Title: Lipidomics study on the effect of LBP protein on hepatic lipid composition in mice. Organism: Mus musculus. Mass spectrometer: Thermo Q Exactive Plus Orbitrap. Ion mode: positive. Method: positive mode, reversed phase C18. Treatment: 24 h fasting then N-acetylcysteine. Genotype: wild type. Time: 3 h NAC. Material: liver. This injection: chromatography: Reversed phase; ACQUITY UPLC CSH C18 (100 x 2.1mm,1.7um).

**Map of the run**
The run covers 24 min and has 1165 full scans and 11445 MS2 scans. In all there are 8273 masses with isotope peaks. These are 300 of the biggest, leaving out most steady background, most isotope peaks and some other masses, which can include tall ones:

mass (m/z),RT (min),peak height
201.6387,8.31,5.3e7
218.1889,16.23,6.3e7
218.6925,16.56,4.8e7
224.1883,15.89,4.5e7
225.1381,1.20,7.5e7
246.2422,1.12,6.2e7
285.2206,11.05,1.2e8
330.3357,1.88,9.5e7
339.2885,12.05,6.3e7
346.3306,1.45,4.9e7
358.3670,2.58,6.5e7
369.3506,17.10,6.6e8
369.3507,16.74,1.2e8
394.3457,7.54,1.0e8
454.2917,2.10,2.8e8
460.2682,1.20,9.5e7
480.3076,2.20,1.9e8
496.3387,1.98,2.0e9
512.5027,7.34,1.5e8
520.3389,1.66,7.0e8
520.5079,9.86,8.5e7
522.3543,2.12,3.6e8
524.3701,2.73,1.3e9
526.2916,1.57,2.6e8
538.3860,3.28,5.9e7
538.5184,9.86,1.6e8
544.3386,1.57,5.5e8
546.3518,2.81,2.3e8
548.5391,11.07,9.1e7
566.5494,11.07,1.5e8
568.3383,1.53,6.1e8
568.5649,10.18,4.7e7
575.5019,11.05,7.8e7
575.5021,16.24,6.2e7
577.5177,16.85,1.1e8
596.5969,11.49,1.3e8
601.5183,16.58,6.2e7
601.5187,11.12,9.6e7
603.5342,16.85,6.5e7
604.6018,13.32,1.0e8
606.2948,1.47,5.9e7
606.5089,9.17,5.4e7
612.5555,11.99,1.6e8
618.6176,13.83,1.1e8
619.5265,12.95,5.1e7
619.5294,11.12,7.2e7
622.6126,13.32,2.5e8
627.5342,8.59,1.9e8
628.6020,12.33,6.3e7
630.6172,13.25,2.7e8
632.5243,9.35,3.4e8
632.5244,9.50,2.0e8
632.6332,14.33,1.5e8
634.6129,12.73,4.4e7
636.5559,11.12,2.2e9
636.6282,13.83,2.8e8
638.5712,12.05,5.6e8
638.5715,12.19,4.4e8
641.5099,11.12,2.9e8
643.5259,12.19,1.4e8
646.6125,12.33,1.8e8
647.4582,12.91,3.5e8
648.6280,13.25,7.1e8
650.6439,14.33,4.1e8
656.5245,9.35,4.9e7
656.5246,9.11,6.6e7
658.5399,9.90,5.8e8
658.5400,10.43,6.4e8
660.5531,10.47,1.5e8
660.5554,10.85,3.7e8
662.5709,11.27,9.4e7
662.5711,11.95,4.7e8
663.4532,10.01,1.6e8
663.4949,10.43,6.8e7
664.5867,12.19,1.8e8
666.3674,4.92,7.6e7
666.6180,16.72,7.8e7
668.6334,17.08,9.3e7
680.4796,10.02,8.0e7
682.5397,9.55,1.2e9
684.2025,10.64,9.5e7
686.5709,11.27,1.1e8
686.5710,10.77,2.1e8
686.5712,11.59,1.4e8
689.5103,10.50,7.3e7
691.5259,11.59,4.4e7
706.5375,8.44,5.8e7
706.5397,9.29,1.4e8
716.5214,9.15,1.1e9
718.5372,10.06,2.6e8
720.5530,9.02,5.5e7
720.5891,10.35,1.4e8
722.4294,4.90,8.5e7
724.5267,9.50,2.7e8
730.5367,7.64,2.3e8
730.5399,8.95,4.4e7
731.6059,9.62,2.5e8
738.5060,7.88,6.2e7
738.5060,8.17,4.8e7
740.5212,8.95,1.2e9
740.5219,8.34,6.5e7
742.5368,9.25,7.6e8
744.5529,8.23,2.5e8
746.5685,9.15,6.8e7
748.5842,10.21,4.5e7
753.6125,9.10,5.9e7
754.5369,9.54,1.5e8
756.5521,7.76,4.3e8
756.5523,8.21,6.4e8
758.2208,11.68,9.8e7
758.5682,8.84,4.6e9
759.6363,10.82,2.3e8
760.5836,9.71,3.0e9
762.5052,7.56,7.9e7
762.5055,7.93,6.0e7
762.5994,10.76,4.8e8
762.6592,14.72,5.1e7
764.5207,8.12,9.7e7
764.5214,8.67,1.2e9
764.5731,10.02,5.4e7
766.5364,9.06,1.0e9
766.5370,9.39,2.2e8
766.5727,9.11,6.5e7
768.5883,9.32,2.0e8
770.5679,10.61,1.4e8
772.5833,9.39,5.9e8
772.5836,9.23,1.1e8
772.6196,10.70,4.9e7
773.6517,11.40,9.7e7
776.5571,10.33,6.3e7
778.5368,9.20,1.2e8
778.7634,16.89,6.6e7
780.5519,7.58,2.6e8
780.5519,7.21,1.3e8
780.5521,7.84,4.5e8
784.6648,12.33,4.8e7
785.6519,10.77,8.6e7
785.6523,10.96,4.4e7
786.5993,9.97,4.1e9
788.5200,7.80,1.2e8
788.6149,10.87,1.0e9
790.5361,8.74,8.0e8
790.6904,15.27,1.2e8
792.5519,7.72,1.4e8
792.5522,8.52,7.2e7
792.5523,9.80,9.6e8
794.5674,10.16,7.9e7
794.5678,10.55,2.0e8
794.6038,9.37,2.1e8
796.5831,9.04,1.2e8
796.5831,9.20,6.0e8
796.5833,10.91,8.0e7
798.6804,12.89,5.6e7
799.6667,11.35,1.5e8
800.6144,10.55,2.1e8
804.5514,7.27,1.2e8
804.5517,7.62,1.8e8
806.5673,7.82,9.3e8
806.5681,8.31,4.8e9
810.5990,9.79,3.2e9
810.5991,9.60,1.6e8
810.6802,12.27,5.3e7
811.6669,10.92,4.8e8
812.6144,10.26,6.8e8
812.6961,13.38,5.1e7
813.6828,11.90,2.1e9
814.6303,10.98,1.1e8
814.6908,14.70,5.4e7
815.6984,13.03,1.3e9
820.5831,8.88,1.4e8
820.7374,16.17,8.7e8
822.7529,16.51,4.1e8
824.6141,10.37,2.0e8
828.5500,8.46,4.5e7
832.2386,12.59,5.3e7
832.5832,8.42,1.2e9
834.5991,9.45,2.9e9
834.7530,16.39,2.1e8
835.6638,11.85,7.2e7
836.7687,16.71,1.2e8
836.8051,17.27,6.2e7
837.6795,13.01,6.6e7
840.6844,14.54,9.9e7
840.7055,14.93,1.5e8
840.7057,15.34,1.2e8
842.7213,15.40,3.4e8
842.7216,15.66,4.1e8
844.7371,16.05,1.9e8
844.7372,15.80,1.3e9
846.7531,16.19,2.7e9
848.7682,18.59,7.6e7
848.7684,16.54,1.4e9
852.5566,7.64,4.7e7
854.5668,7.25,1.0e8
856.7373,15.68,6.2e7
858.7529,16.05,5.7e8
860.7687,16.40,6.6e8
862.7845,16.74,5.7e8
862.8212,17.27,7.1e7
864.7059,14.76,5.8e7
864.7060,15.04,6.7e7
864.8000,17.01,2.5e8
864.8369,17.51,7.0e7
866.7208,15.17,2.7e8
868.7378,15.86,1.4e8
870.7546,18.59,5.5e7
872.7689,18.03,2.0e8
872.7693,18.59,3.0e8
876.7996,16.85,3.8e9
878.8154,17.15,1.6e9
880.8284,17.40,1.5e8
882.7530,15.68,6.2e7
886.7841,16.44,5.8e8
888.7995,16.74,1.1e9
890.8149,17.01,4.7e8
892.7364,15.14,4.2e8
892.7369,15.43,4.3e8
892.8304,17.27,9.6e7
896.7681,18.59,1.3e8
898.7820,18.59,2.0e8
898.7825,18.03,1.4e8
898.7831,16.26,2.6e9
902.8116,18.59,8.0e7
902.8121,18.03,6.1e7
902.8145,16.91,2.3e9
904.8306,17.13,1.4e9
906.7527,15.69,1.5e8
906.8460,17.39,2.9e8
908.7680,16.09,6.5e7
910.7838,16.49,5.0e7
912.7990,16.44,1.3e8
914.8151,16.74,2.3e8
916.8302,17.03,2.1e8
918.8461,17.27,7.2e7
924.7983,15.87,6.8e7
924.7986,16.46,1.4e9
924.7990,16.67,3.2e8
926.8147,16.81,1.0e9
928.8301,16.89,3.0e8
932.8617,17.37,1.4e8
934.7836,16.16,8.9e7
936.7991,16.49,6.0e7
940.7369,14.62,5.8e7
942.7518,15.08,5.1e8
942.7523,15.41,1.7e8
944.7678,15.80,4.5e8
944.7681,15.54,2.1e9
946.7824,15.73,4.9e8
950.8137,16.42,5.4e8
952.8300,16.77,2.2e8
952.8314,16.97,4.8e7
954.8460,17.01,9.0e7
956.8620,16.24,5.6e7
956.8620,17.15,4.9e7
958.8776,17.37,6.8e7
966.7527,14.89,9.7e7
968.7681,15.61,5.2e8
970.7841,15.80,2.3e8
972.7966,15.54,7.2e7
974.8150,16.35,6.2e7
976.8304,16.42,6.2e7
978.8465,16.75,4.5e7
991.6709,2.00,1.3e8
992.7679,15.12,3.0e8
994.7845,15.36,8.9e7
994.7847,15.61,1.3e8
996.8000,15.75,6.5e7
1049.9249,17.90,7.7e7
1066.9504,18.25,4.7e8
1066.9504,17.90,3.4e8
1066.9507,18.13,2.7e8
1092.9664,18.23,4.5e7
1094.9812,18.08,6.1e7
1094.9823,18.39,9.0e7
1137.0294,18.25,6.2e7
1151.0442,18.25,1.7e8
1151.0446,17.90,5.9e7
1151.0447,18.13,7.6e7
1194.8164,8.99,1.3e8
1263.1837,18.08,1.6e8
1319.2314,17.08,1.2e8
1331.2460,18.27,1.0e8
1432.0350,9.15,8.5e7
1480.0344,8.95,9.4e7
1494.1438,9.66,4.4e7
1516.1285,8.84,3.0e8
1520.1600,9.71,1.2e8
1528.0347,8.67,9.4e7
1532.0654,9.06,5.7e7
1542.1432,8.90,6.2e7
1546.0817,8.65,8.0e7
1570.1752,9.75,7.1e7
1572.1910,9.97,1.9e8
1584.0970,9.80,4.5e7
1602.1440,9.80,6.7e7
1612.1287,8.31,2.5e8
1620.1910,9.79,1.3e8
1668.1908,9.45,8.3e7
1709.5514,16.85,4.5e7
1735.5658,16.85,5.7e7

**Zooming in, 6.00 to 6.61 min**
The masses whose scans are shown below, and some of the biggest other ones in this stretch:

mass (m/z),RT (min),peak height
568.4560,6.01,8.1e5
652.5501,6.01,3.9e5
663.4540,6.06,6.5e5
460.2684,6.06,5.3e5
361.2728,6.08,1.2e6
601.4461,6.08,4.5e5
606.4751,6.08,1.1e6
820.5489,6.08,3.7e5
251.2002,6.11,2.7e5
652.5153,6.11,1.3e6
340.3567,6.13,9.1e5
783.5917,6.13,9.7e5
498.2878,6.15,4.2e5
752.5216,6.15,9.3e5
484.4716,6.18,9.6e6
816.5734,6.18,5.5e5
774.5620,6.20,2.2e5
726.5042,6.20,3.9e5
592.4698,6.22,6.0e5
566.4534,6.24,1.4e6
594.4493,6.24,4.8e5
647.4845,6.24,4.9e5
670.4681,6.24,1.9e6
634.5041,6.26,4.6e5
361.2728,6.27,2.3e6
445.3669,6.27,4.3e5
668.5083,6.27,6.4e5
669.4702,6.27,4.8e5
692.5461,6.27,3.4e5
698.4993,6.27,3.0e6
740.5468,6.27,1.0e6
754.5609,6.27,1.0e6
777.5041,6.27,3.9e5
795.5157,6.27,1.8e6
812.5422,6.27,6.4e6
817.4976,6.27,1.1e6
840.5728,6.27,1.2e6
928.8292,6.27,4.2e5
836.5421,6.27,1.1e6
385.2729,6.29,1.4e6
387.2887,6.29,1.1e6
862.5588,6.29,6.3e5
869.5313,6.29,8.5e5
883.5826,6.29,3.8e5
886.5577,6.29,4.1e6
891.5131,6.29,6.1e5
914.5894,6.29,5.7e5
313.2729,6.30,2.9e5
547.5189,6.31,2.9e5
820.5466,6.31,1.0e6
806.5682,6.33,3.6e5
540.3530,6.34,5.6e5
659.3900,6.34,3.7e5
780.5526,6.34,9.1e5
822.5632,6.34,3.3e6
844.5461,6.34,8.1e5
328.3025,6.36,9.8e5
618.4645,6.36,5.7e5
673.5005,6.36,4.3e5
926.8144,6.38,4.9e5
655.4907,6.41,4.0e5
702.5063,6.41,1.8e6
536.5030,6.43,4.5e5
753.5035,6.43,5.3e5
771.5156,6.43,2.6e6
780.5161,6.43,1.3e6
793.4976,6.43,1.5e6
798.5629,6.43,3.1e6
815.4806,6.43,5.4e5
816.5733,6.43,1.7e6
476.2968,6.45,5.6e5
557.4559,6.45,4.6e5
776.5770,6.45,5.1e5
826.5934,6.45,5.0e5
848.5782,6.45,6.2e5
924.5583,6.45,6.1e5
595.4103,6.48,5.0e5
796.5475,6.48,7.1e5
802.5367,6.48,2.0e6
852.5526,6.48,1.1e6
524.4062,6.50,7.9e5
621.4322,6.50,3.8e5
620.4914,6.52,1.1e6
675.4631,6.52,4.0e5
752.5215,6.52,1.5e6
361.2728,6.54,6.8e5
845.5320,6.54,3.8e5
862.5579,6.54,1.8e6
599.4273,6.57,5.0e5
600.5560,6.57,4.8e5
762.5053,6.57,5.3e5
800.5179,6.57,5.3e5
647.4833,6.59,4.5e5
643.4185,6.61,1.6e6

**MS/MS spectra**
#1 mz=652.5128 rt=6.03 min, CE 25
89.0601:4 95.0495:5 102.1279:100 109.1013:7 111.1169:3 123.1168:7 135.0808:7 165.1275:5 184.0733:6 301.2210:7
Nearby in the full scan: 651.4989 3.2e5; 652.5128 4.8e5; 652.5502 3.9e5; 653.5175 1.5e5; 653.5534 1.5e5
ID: The ion is best explained as C38H70NO7+.
Annotated peaks:
- m/z 95.0495 C6H7O+
- m/z 102.1279 C6H16N+
- m/z 109.1013 C8H13+
- m/z 123.1168 C9H15+
- m/z 135.0808 C9H11O+
- m/z 165.1275 C11H17O+

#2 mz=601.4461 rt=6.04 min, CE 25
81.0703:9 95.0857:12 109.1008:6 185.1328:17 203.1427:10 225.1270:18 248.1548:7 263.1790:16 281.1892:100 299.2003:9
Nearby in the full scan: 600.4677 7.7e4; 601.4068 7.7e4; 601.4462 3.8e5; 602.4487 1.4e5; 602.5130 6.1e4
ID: Best ion formula, uncertain: C37H61O6+.

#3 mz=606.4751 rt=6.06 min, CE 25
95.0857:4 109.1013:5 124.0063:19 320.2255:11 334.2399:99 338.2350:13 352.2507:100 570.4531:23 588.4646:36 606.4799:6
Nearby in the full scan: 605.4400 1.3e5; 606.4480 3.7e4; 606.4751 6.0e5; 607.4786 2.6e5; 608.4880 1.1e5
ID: Likely formula C33H67NO6S ([M+H]+, ion C33H68NO6S+). Confidence 0.84. Likely class: Fatty Acyls.
Ranked candidates for C33H67NO6S [M+H]+:
- CC(C)CCCCCCCCCCCC(O)C(=O)NC(CS(=O)(=O)O)C(O)CCCCCCCCCCCC(C)C (in silico): 7%
- CCCCCCCCCCCCCCC(O)C(=O)NC(CS(=O)(=O)O)C(O)CCCCCCCCCCCCCC: 4%
- something else: 89%
Annotated peaks:
- m/z 95.0857 C7H11+
- m/z 109.1013 C8H13+
- m/z 124.0063 C2H6NO3S+
- m/z 320.2255 C16H34NO3S+
- m/z 352.2507 C17H38NO4S+
- m/z 588.4646 C33H66NO5S+
- m/z 606.4799 C33H68NO6S+ (precursor)

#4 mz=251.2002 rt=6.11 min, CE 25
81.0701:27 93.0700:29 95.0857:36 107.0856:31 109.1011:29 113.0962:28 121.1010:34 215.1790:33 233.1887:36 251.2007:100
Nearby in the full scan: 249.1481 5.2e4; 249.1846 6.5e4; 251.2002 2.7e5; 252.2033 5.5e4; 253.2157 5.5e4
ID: Ion formula C16H27O2+; adduct and structure open. Confidence 1.00.
Annotated peaks:
- m/z 81.0701 C6H9+
- m/z 93.0700 C7H9+
- m/z 95.0857 C7H11+
- m/z 107.0856 C8H11+
- m/z 109.1011 C8H13+
- m/z 113.0962 C7H13O+
- m/z 121.1010 C9H13+
- m/z 215.1790 C16H23+
- m/z 251.2007 C16H27O2+ (precursor)

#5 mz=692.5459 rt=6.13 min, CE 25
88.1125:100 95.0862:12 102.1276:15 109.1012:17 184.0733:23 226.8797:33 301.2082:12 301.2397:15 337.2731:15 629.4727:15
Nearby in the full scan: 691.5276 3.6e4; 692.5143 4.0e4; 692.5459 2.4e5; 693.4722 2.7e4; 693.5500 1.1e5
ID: Fragments with one fitting formula: 109.1012 C8H13+, 102.1276 C6H16N+, 95.0862 C7H11+, 88.1125 C5H14N+.

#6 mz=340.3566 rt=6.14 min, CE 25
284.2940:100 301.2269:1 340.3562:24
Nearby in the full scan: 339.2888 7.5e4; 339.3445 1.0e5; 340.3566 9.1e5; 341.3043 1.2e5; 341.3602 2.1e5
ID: Ion formula C22H46NO+; adduct and structure open. This scan alone may not settle the call.

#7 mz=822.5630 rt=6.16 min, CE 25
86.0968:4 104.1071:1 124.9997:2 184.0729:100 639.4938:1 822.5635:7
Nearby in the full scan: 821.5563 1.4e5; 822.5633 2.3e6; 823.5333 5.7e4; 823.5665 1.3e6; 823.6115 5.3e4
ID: Likely formula C46H80NO9P ([M+H]+, ion C46H81NO9P+). Confidence 0.89.
Annotated peaks:
- m/z 86.0968 C5H12N+
- m/z 184.0729 C5H15NO4P+
- m/z 822.5635 C46H81NO9P+ (precursor)

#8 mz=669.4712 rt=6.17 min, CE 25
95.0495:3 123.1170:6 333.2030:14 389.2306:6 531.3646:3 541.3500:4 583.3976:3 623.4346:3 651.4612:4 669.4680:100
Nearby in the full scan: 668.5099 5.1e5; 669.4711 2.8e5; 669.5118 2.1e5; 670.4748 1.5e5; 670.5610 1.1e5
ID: Losses from the precursor: H2O to 651.4612. Fragments with one fitting formula: 123.1170 C9H15+, 95.0495 C6H7O+.

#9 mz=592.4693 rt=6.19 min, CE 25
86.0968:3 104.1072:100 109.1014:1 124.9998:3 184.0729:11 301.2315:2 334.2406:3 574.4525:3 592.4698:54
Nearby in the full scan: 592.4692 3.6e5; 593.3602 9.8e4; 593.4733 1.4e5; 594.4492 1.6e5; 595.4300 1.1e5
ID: Lipid LPC O-24:1 (C32H66NO6P, [M+H]+); chains and positions are not fixed. Confidence 0.94.
Annotated peaks:
- m/z 104.1072 C5H14NO+
- m/z 184.0729 C5H15NO4P+
- m/z 592.4698 C32H67NO6P+ (precursor)

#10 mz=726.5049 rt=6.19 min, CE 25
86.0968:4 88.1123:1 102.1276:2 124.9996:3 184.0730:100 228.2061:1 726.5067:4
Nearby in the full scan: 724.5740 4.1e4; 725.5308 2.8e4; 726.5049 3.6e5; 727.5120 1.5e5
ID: Lipid: PC 32:4 (C40H72NO8P, [M+H]+).
Annotated peaks:
- m/z 86.0968 C5H12N+
- m/z 184.0730 C5H15NO4P+
- m/z 726.5067 C40H73NO8P+ (precursor)

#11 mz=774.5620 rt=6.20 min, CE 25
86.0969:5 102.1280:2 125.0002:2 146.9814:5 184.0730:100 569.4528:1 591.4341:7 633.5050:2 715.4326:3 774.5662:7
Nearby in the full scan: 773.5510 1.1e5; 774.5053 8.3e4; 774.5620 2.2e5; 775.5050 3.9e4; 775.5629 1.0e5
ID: Likely formula C42H80NO9P ([M+H]+, ion C42H81NO9P+). Confidence 0.84.
Annotated peaks:
- m/z 86.0969 C5H12N+
- m/z 184.0730 C5H15NO4P+
- m/z 774.5662 C42H81NO9P+ (precursor)

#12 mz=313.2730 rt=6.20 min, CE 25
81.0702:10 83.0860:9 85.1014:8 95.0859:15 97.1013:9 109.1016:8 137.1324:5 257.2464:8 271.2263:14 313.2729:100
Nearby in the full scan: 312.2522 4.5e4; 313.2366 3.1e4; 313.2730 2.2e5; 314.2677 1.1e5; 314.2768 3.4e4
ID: Ion formula C19H37O3+; adduct and structure open. Possibly formed in the source. Confidence 1.00.
Annotated peaks:
- m/z 81.0702 C6H9+
- m/z 83.0860 C6H11+
- m/z 85.1014 C6H13+
- m/z 95.0859 C7H11+
- m/z 97.1013 C7H13+
- m/z 109.1016 C8H13+
- m/z 137.1324 C10H17+
- m/z 271.2263 C16H31O3+
- m/z 313.2729 C19H37O3+ (precursor)

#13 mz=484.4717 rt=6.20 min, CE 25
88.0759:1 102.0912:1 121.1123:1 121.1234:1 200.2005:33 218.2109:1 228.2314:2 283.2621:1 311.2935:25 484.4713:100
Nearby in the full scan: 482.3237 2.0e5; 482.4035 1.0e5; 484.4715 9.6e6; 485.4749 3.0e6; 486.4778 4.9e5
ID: Best ion formula, uncertain: C30H62NO3+. This scan alone may not settle the call. Confidence 0.82.
Annotated peaks:
- m/z 200.2005 C12H26NO+
- m/z 484.4713 C30H62NO3+ (precursor)

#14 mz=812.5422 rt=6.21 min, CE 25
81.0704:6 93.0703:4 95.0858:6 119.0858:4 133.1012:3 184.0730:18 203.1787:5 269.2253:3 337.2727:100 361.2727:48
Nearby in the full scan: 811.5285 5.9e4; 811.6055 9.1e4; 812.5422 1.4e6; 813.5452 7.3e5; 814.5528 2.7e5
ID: Ion formula C44H79NO10P+; adduct and structure open.

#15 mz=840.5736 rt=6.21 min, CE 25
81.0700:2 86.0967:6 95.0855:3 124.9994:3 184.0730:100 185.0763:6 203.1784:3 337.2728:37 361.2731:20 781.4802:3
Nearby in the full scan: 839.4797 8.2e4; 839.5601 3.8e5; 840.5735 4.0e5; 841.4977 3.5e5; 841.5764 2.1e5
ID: Likely formula C46H82NO10P ([M+H]+, ion C46H83NO10P+). Confidence 0.92. Likely class: Glycerophospholipids.
Annotated peaks:
- m/z 86.0967 C5H12N+
- m/z 184.0730 C5H15NO4P+
- m/z 361.2731 C23H37O3+

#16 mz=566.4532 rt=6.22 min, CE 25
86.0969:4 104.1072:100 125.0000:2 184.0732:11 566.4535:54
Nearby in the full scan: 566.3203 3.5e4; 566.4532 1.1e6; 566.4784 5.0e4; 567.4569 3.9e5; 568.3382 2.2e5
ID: Ion formula C30H65NO6P+; adduct and structure open. Confidence 1.00.
Annotated peaks:
- m/z 86.0969 C5H12N+
- m/z 104.1072 C5H14NO+
- m/z 184.0732 C5H15NO4P+
- m/z 566.4535 C30H65NO6P+ (precursor)

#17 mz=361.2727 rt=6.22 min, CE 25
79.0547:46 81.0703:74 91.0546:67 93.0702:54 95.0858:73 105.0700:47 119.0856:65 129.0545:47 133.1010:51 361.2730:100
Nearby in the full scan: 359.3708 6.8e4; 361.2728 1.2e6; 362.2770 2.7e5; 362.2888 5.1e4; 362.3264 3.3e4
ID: Ion formula C23H37O3+; adduct and structure open. Confidence 1.00.
Annotated peaks:
- m/z 79.0547 C6H7+
- m/z 81.0703 C6H9+
- m/z 91.0546 C7H7+
- m/z 93.0702 C7H9+
- m/z 95.0858 C7H11+
- m/z 105.0700 C8H9+
- m/z 119.0856 C9H11+
- m/z 129.0545 C6H9O3+
- m/z 133.1010 C10H13+
- m/z 361.2730 C23H37O3+ (precursor)

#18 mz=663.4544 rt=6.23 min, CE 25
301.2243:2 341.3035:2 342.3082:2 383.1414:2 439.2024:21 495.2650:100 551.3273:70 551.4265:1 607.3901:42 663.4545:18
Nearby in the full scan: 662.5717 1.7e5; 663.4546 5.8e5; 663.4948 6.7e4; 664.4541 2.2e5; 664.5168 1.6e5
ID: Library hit: Tris(2,4-di-tert-butylphenyl)phosphate; C42H63O4P; [M+H]+; CC(C)(C)c1ccc(OP(=O)(Oc2ccc(C(C)(C)C)cc2C(C)(C)C)Oc2ccc(C(C)(C)C)cc2C(C)(C)C)c(C(C)(C)C)c1.
Annotated peaks:
- m/z 383.1414 C22H24O4P+
- m/z 439.2024 C26H32O4P+
- m/z 495.2650 C30H40O4P+
- m/z 551.3273 C34H48O4P+
- m/z 607.3901 C38H56O4P+
- m/z 663.4545 C42H64O4P+ (precursor)

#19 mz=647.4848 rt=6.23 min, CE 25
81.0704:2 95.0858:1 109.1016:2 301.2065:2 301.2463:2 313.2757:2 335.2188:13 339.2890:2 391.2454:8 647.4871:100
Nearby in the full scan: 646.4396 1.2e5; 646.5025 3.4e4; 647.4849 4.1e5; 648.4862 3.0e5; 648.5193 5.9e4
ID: Likely formula C37H68O7 ([M+Na]+, ion C37H68NaO7+). Confidence 0.76.
Annotated peaks:
- m/z 81.0704 C6H9+
- m/z 95.0858 C7H11+
- m/z 109.1016 C8H13+
- m/z 313.2757 C19H37O3+
- m/z 335.2188 C18H32NaO4+
- m/z 391.2454 C21H36NaO5+
- m/z 647.4871 C37H68NaO7+ (precursor)

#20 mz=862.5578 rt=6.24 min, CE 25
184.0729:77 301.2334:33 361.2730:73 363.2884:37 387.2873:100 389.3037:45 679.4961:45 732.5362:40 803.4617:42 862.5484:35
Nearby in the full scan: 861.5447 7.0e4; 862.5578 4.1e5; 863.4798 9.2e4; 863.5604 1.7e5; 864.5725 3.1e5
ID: Ion formula C48H81NO10P+; adduct and structure open. Confidence 0.99.
Annotated peaks:
- m/z 184.0729 C5H15NO4P+
- m/z 361.2730 C23H37O3+
- m/z 679.4961 C43H67O6+
- m/z 732.5362 C43H75NO6P+

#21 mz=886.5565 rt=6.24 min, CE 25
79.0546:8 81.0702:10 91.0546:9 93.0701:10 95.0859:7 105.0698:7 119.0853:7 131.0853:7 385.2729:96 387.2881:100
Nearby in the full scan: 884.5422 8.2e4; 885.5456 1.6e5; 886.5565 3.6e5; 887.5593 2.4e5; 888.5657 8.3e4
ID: Ion formula C50H81NO10P+; adduct and structure open. Confidence 0.99.
Annotated peaks:
- m/z 79.0546 C6H7+
- m/z 81.0702 C6H9+
- m/z 91.0546 C7H7+
- m/z 93.0701 C7H9+
- m/z 95.0859 C7H11+
- m/z 105.0698 C8H9+
- m/z 119.0853 C9H11+
- m/z 131.0853 C10H11+

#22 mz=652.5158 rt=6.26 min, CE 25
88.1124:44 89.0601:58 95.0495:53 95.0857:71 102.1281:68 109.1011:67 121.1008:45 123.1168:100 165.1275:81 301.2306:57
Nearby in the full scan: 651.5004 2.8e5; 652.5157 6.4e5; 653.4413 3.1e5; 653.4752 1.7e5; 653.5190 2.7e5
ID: Fragments with one fitting formula: 123.1168 C9H15+, 121.1008 C9H13+, 109.1011 C8H13+, 102.1281 C6H16N+, 95.0857 C7H11+, 95.0495 C6H7O+, 89.0601 C4H9O2+, 88.1124 C5H14N+.

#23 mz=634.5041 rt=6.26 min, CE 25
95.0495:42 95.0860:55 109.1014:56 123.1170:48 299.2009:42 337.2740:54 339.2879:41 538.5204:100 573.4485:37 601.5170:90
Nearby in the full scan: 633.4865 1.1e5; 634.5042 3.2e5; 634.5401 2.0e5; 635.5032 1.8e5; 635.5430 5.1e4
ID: Fragments with one fitting formula: 123.1170 C9H15+, 109.1014 C8H13+, 95.0860 C7H11+, 95.0495 C6H7O+.

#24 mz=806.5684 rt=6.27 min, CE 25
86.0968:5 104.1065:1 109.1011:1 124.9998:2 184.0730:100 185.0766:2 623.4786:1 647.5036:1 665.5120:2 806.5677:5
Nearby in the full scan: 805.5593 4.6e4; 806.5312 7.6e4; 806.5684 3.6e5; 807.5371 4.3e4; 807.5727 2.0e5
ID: Fragments are those of a phosphatidylcholine. Mass fits PC 38:6, C46H80NO8P, as [M+H]+. Sum composition; the individual chains are not resolved.
Annotated peaks:
- m/z 86.0968 C5H12N+
- m/z 184.0730 C5H15NO4P+
- m/z 806.5677 C46H81NO8P+ (precursor)

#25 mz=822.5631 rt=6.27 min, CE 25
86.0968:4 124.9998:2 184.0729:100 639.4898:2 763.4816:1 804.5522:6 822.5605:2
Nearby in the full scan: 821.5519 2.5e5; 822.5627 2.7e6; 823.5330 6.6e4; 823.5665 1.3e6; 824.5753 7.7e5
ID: Likely formula C46H80NO9P ([M+H]+, ion C46H81NO9P+). Confidence 0.88.
Annotated peaks:
- m/z 86.0968 C5H12N+
- m/z 184.0729 C5H15NO4P+
- m/z 804.5522 C46H79NO8P+
- m/z 822.5605 C46H81NO9P+ (precursor)

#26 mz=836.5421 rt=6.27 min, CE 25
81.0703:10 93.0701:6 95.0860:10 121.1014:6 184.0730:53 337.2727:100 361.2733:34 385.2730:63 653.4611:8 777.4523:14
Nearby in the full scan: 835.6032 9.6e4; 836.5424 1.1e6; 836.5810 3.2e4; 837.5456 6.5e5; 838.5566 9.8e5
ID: Ion formula C46H79NO10P+; adduct and structure open. Confidence 0.95.
Annotated peaks:
- m/z 81.0703 C6H9+
- m/z 93.0701 C7H9+
- m/z 95.0860 C7H11+
- m/z 121.1014 C9H13+
- m/z 184.0730 C5H15NO4P+
- m/z 361.2733 C23H37O3+

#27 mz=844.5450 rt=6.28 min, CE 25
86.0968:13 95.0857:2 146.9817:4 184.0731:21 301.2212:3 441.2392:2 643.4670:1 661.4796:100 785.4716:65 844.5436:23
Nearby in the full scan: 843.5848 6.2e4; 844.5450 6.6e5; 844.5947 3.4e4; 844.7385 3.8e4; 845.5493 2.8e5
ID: Appears at about the same time as scan 7, and together they fit one molecule, C46H80NO9P, as [M+H]+ there and [M+Na]+ here. Likely the lipid PC 38:6;O (C46H80NO9P, [M+Na]+). Confidence 0.80.
Annotated peaks:
- m/z 86.0968 C5H12N+
- m/z 146.9817 C2H5NaO4P+
- m/z 785.4716 C43H71NaO9P+
- m/z 844.5436 C46H80NNaO9P+ (precursor)

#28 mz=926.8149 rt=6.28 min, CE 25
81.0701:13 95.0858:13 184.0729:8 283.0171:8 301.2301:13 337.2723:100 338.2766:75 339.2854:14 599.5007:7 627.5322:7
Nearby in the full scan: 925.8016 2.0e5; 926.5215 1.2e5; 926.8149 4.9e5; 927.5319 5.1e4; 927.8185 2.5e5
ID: Best ion formula, uncertain: C59H108NO6+. The call may need more than this one scan.

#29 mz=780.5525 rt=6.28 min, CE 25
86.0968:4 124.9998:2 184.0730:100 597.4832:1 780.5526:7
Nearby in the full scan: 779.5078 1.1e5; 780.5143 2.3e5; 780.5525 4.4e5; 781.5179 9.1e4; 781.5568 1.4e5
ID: Likely formula C44H78NO8P ([M+H]+, ion C44H79NO8P+). Confidence 1.00. Likely class: Glycerophospholipids.
Annotated peaks:
- m/z 86.0968 C5H12N+
- m/z 184.0730 C5H15NO4P+
- m/z 780.5526 C44H79NO8P+ (precursor)

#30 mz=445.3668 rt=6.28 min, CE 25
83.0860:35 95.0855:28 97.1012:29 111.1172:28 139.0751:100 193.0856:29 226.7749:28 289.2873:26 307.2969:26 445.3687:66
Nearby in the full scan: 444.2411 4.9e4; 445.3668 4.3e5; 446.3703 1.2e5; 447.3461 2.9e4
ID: Ion formula C29H49O3+; adduct and structure open. Confidence 0.98.
Annotated peaks:
- m/z 83.0860 C6H11+
- m/z 95.0855 C7H11+
- m/z 97.1012 C7H13+
- m/z 111.1172 C8H15+
- m/z 139.0751 C8H11O2+
- m/z 193.0856 C11H13O3+
- m/z 445.3687 C29H49O3+ (precursor)

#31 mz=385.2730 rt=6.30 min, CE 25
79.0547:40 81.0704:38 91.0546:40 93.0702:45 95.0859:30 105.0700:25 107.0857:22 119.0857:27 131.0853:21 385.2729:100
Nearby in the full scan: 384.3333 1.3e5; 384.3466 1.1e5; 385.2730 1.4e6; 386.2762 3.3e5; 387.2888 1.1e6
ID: Elutes with scan 21, whose fragments include this mass, so it may be a piece formed before the scan. From this scan alone: Ion formula C25H37O3+; adduct and structure open. Possibly formed in the source. Confidence 1.00.
Annotated peaks:
- m/z 79.0547 C6H7+
- m/z 81.0704 C6H9+
- m/z 91.0546 C7H7+
- m/z 93.0702 C7H9+
- m/z 95.0859 C7H11+
- m/z 105.0700 C8H9+
- m/z 107.0857 C8H11+
- m/z 119.0857 C9H11+
- m/z 131.0853 C10H11+
- m/z 385.2729 C25H37O3+ (precursor)

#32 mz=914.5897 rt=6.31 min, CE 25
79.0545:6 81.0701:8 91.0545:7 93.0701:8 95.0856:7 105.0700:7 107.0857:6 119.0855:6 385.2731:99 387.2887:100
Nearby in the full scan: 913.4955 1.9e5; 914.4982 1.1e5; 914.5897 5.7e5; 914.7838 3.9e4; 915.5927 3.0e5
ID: Fragments with one fitting formula: 119.0855 C9H11+, 107.0857 C8H11+, 105.0700 C8H9+, 95.0856 C7H11+, 93.0701 C7H9+, 91.0545 C7H7+, 81.0701 C6H9+, 79.0545 C6H7+.

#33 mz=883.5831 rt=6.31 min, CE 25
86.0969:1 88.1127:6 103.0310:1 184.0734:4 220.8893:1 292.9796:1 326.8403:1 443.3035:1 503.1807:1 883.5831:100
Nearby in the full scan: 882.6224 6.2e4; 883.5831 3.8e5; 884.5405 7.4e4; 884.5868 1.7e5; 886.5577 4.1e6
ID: Fragments with one fitting formula: 88.1127 C5H14N+, 86.0969 C5H12N+.

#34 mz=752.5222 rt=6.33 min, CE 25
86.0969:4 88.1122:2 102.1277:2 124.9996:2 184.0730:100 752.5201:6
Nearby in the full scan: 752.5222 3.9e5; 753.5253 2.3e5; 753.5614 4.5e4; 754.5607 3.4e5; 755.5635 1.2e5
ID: Lipid: PC 34:5 (C42H74NO8P, [M+H]+).
Annotated peaks:
- m/z 184.0730 C5H15NO4P+
- m/z 752.5201 C42H75NO8P+ (precursor)

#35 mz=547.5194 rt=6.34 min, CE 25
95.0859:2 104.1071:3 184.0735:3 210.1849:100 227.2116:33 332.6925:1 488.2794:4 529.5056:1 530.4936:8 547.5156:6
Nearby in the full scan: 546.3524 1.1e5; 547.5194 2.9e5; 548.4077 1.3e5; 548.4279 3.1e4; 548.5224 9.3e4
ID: Level 4: C35H67N2O2+.
Annotated peaks:
- m/z 210.1849 C13H24NO+
- m/z 227.2116 C13H27N2O+
- m/z 530.4936 C35H64NO2+
- m/z 547.5156 C35H67N2O2+ (precursor)

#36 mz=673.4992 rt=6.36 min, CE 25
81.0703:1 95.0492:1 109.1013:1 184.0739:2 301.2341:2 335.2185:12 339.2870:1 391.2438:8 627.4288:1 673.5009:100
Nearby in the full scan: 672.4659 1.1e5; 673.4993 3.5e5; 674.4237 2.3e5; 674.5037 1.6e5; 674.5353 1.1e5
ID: Best ion formula, uncertain: C39H70NaO7+.
Annotated peaks:
- m/z 81.0703 C6H9+
- m/z 95.0492 C6H7O+
- m/z 109.1013 C8H13+
- m/z 335.2185 C18H32NaO4+
- m/z 339.2870 C19H40NaO3+
- m/z 673.5009 C39H70NaO7+ (precursor)

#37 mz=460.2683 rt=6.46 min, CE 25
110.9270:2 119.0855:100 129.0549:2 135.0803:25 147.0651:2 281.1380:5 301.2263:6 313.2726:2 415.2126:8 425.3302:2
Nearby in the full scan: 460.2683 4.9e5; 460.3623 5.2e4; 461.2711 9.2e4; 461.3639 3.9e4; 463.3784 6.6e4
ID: Ranked ion formulas (unconfirmed): C26H38NO6+, score 0.77. If C26H38NO6+: assigned ions: 415.2126 C24H31O6+, 281.1380 C15H21O5+, 135.0803 C9H11O+, 119.0855 C9H11+.

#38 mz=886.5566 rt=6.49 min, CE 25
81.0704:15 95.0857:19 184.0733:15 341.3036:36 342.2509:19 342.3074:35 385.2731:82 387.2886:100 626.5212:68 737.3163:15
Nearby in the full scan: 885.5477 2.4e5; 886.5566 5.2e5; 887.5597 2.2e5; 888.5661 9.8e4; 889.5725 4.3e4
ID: Likely formula C50H80NO10P ([M+H]+, ion C50H81NO10P+). Confidence 0.84. Likely class: Glycerophospholipids.
Annotated peaks:
- m/z 81.0704 C6H9+
- m/z 95.0857 C7H11+
- m/z 184.0733 C5H15NO4P+
- m/z 387.2886 C25H39O3+

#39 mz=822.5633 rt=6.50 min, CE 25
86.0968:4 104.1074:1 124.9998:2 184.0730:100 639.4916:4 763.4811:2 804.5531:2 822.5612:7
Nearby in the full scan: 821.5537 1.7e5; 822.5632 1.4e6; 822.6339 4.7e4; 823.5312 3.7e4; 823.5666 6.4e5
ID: This mass peaks at the same time as that of scan 27, and the two masses fit one molecule, C46H80NO9P, as [M+Na]+ there and [M+H]+ here. The ion is then C46H81NO9P+.
Annotated peaks:
- m/z 86.0968 C5H12N+
- m/z 184.0730 C5H15NO4P+
- m/z 822.5612 C46H81NO9P+ (precursor)

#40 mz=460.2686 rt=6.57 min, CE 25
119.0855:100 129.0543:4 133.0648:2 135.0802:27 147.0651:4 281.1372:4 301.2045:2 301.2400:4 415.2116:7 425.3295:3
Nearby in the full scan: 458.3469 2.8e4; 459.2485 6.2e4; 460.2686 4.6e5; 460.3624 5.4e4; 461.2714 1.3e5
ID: Ranked ion formulas (unconfirmed): C26H38NO6+, score 0.85. If C26H38NO6+: assigned product ions: 415.2116 C24H31O6+, 135.0802 C9H11O+, 119.0855 C9H11+.

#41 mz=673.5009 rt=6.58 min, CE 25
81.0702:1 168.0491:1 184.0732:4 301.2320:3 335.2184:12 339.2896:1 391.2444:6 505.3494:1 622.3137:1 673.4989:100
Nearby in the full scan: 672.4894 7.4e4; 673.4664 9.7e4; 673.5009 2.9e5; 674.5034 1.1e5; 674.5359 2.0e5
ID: Fragments with one fitting formula: 81.0702 C6H9+.

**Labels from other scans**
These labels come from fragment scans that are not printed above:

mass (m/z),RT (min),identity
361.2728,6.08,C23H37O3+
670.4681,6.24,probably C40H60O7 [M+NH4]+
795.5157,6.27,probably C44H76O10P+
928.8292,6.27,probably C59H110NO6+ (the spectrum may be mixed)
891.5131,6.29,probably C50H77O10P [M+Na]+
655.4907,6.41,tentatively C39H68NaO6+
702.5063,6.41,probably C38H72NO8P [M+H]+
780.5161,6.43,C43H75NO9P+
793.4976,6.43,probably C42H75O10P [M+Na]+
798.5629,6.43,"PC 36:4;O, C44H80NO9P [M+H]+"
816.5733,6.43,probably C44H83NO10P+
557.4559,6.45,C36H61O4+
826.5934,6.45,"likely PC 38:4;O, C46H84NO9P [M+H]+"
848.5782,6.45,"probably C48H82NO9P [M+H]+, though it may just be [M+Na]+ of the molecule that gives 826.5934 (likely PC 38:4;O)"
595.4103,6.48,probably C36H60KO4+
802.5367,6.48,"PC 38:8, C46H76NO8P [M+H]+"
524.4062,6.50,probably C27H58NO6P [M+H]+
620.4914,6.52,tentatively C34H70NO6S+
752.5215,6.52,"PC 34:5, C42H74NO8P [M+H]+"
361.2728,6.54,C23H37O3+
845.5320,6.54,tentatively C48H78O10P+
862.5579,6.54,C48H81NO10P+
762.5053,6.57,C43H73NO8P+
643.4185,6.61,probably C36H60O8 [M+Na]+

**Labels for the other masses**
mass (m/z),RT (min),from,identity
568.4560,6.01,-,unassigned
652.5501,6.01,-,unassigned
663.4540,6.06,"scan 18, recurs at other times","putatively Tris(2,4-di-tert-butylphenyl)phosphate, C42H63O4P [M+H]+, usually a lab contaminant (perhaps background, or a peak's tail)"
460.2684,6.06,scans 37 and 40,unassigned
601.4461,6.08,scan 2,tentatively C37H61O6+
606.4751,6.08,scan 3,probably C33H67NO6S [M+H]+
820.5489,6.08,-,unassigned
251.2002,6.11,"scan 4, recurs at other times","C16H27O2+ (perhaps background, or a peak's tail)"
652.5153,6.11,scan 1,C38H70NO7+
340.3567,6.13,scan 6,probably C22H46NO+
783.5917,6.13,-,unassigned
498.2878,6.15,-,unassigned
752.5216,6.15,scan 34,"PC 34:5, C42H74NO8P [M+H]+"
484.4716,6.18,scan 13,tentatively C30H62NO3+
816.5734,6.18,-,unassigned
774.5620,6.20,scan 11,probably C42H80NO9P [M+H]+
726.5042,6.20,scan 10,"PC 32:4, C40H72NO8P [M+H]+"
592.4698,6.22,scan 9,"LPC O-24:1, C32H66NO6P [M+H]+"
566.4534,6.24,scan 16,C30H65NO6P+
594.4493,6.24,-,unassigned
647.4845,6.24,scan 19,probably C37H68O7 [M+Na]+
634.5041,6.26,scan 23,unassigned
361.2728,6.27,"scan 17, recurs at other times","C23H37O3+ (perhaps background, or a peak's tail)"
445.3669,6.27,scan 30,C29H49O3+
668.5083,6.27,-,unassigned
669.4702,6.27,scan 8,unassigned
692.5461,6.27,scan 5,unassigned
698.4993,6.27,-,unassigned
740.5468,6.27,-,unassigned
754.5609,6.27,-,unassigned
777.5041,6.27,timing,probably [M+H-H2O]+ of the molecule that gives 795.5157 (C44H75O10P)
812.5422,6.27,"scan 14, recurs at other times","probably C44H79NO10P+ (perhaps background, or a peak's tail)"
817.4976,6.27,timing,probably [M+Na]+ of the molecule that gives 795.5157 (C44H75O10P)
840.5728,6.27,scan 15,probably C46H82NO10P [M+H]+
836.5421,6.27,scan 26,C46H79NO10P+
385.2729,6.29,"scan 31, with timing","C25H37O3+, probably an in-source fragment of the molecule that gives 886.5577 (C50H80NO10P)"
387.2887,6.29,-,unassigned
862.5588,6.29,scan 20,C48H81NO10P+
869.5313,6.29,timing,probably [M+H]+ of the molecule that gives 891.5131 (C50H77O10P)
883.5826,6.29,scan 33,unassigned
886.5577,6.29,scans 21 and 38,probably C50H80NO10P [M+H]+
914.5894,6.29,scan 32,unassigned
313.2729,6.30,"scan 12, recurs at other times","C19H37O3+ (perhaps background, or a peak's tail)"
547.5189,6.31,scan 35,C35H67N2O2+
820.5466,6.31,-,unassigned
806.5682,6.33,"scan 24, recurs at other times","PC 38:6, C46H80NO8P [M+H]+ (perhaps background, or a peak's tail)"
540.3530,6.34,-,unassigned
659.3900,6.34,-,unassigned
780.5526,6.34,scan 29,probably C44H78NO8P [M+H]+
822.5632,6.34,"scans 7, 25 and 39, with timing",probably [M+H]+ of the molecule that gives 844.5461 (likely PC 38:6;O)
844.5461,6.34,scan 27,"likely PC 38:6;O, C46H80NO9P [M+Na]+"
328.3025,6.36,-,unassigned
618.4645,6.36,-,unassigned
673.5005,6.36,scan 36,tentatively C39H70NaO7+
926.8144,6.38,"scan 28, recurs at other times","tentatively C59H108NO6+ (perhaps background, or a peak's tail)"
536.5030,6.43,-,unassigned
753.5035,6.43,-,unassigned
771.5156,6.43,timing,probably [M+H]+ of the molecule that gives 793.4976 (C42H75O10P)
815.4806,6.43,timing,probably [M+2Na-H]+ of the molecule that gives 793.4976 (C42H75O10P)
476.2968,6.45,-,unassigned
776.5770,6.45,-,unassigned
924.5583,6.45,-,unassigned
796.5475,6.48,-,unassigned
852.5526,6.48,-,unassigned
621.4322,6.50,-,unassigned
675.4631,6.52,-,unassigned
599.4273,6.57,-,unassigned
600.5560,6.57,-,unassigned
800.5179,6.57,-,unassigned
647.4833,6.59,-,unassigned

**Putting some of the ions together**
- At 6.27 min, 3 masses probably come from one molecule, C44H75O10P: 795.5157 [M+H]+, 817.4976 [M+Na]+ and 777.5041 [M+H-H2O]+.
- At 6.29 min, 2 masses probably come from one molecule, C50H80NO10P: 886.5577 [M+H]+ and 385.2729 fragment.
- At 6.29 min, 2 masses probably come from one molecule, C50H77O10P: 891.5131 [M+Na]+ and 869.5313 [M+H]+.
- At 6.34 min, 2 masses probably come from one molecule, likely PC 38:6;O (C46H80NO9P): 844.5461 [M+Na]+ and 822.5632 [M+H]+.
- At 6.43 min, 3 masses probably come from one molecule, C42H75O10P: 793.4976 [M+Na]+, 771.5156 [M+H]+ and 815.4806 [M+2Na-H]+.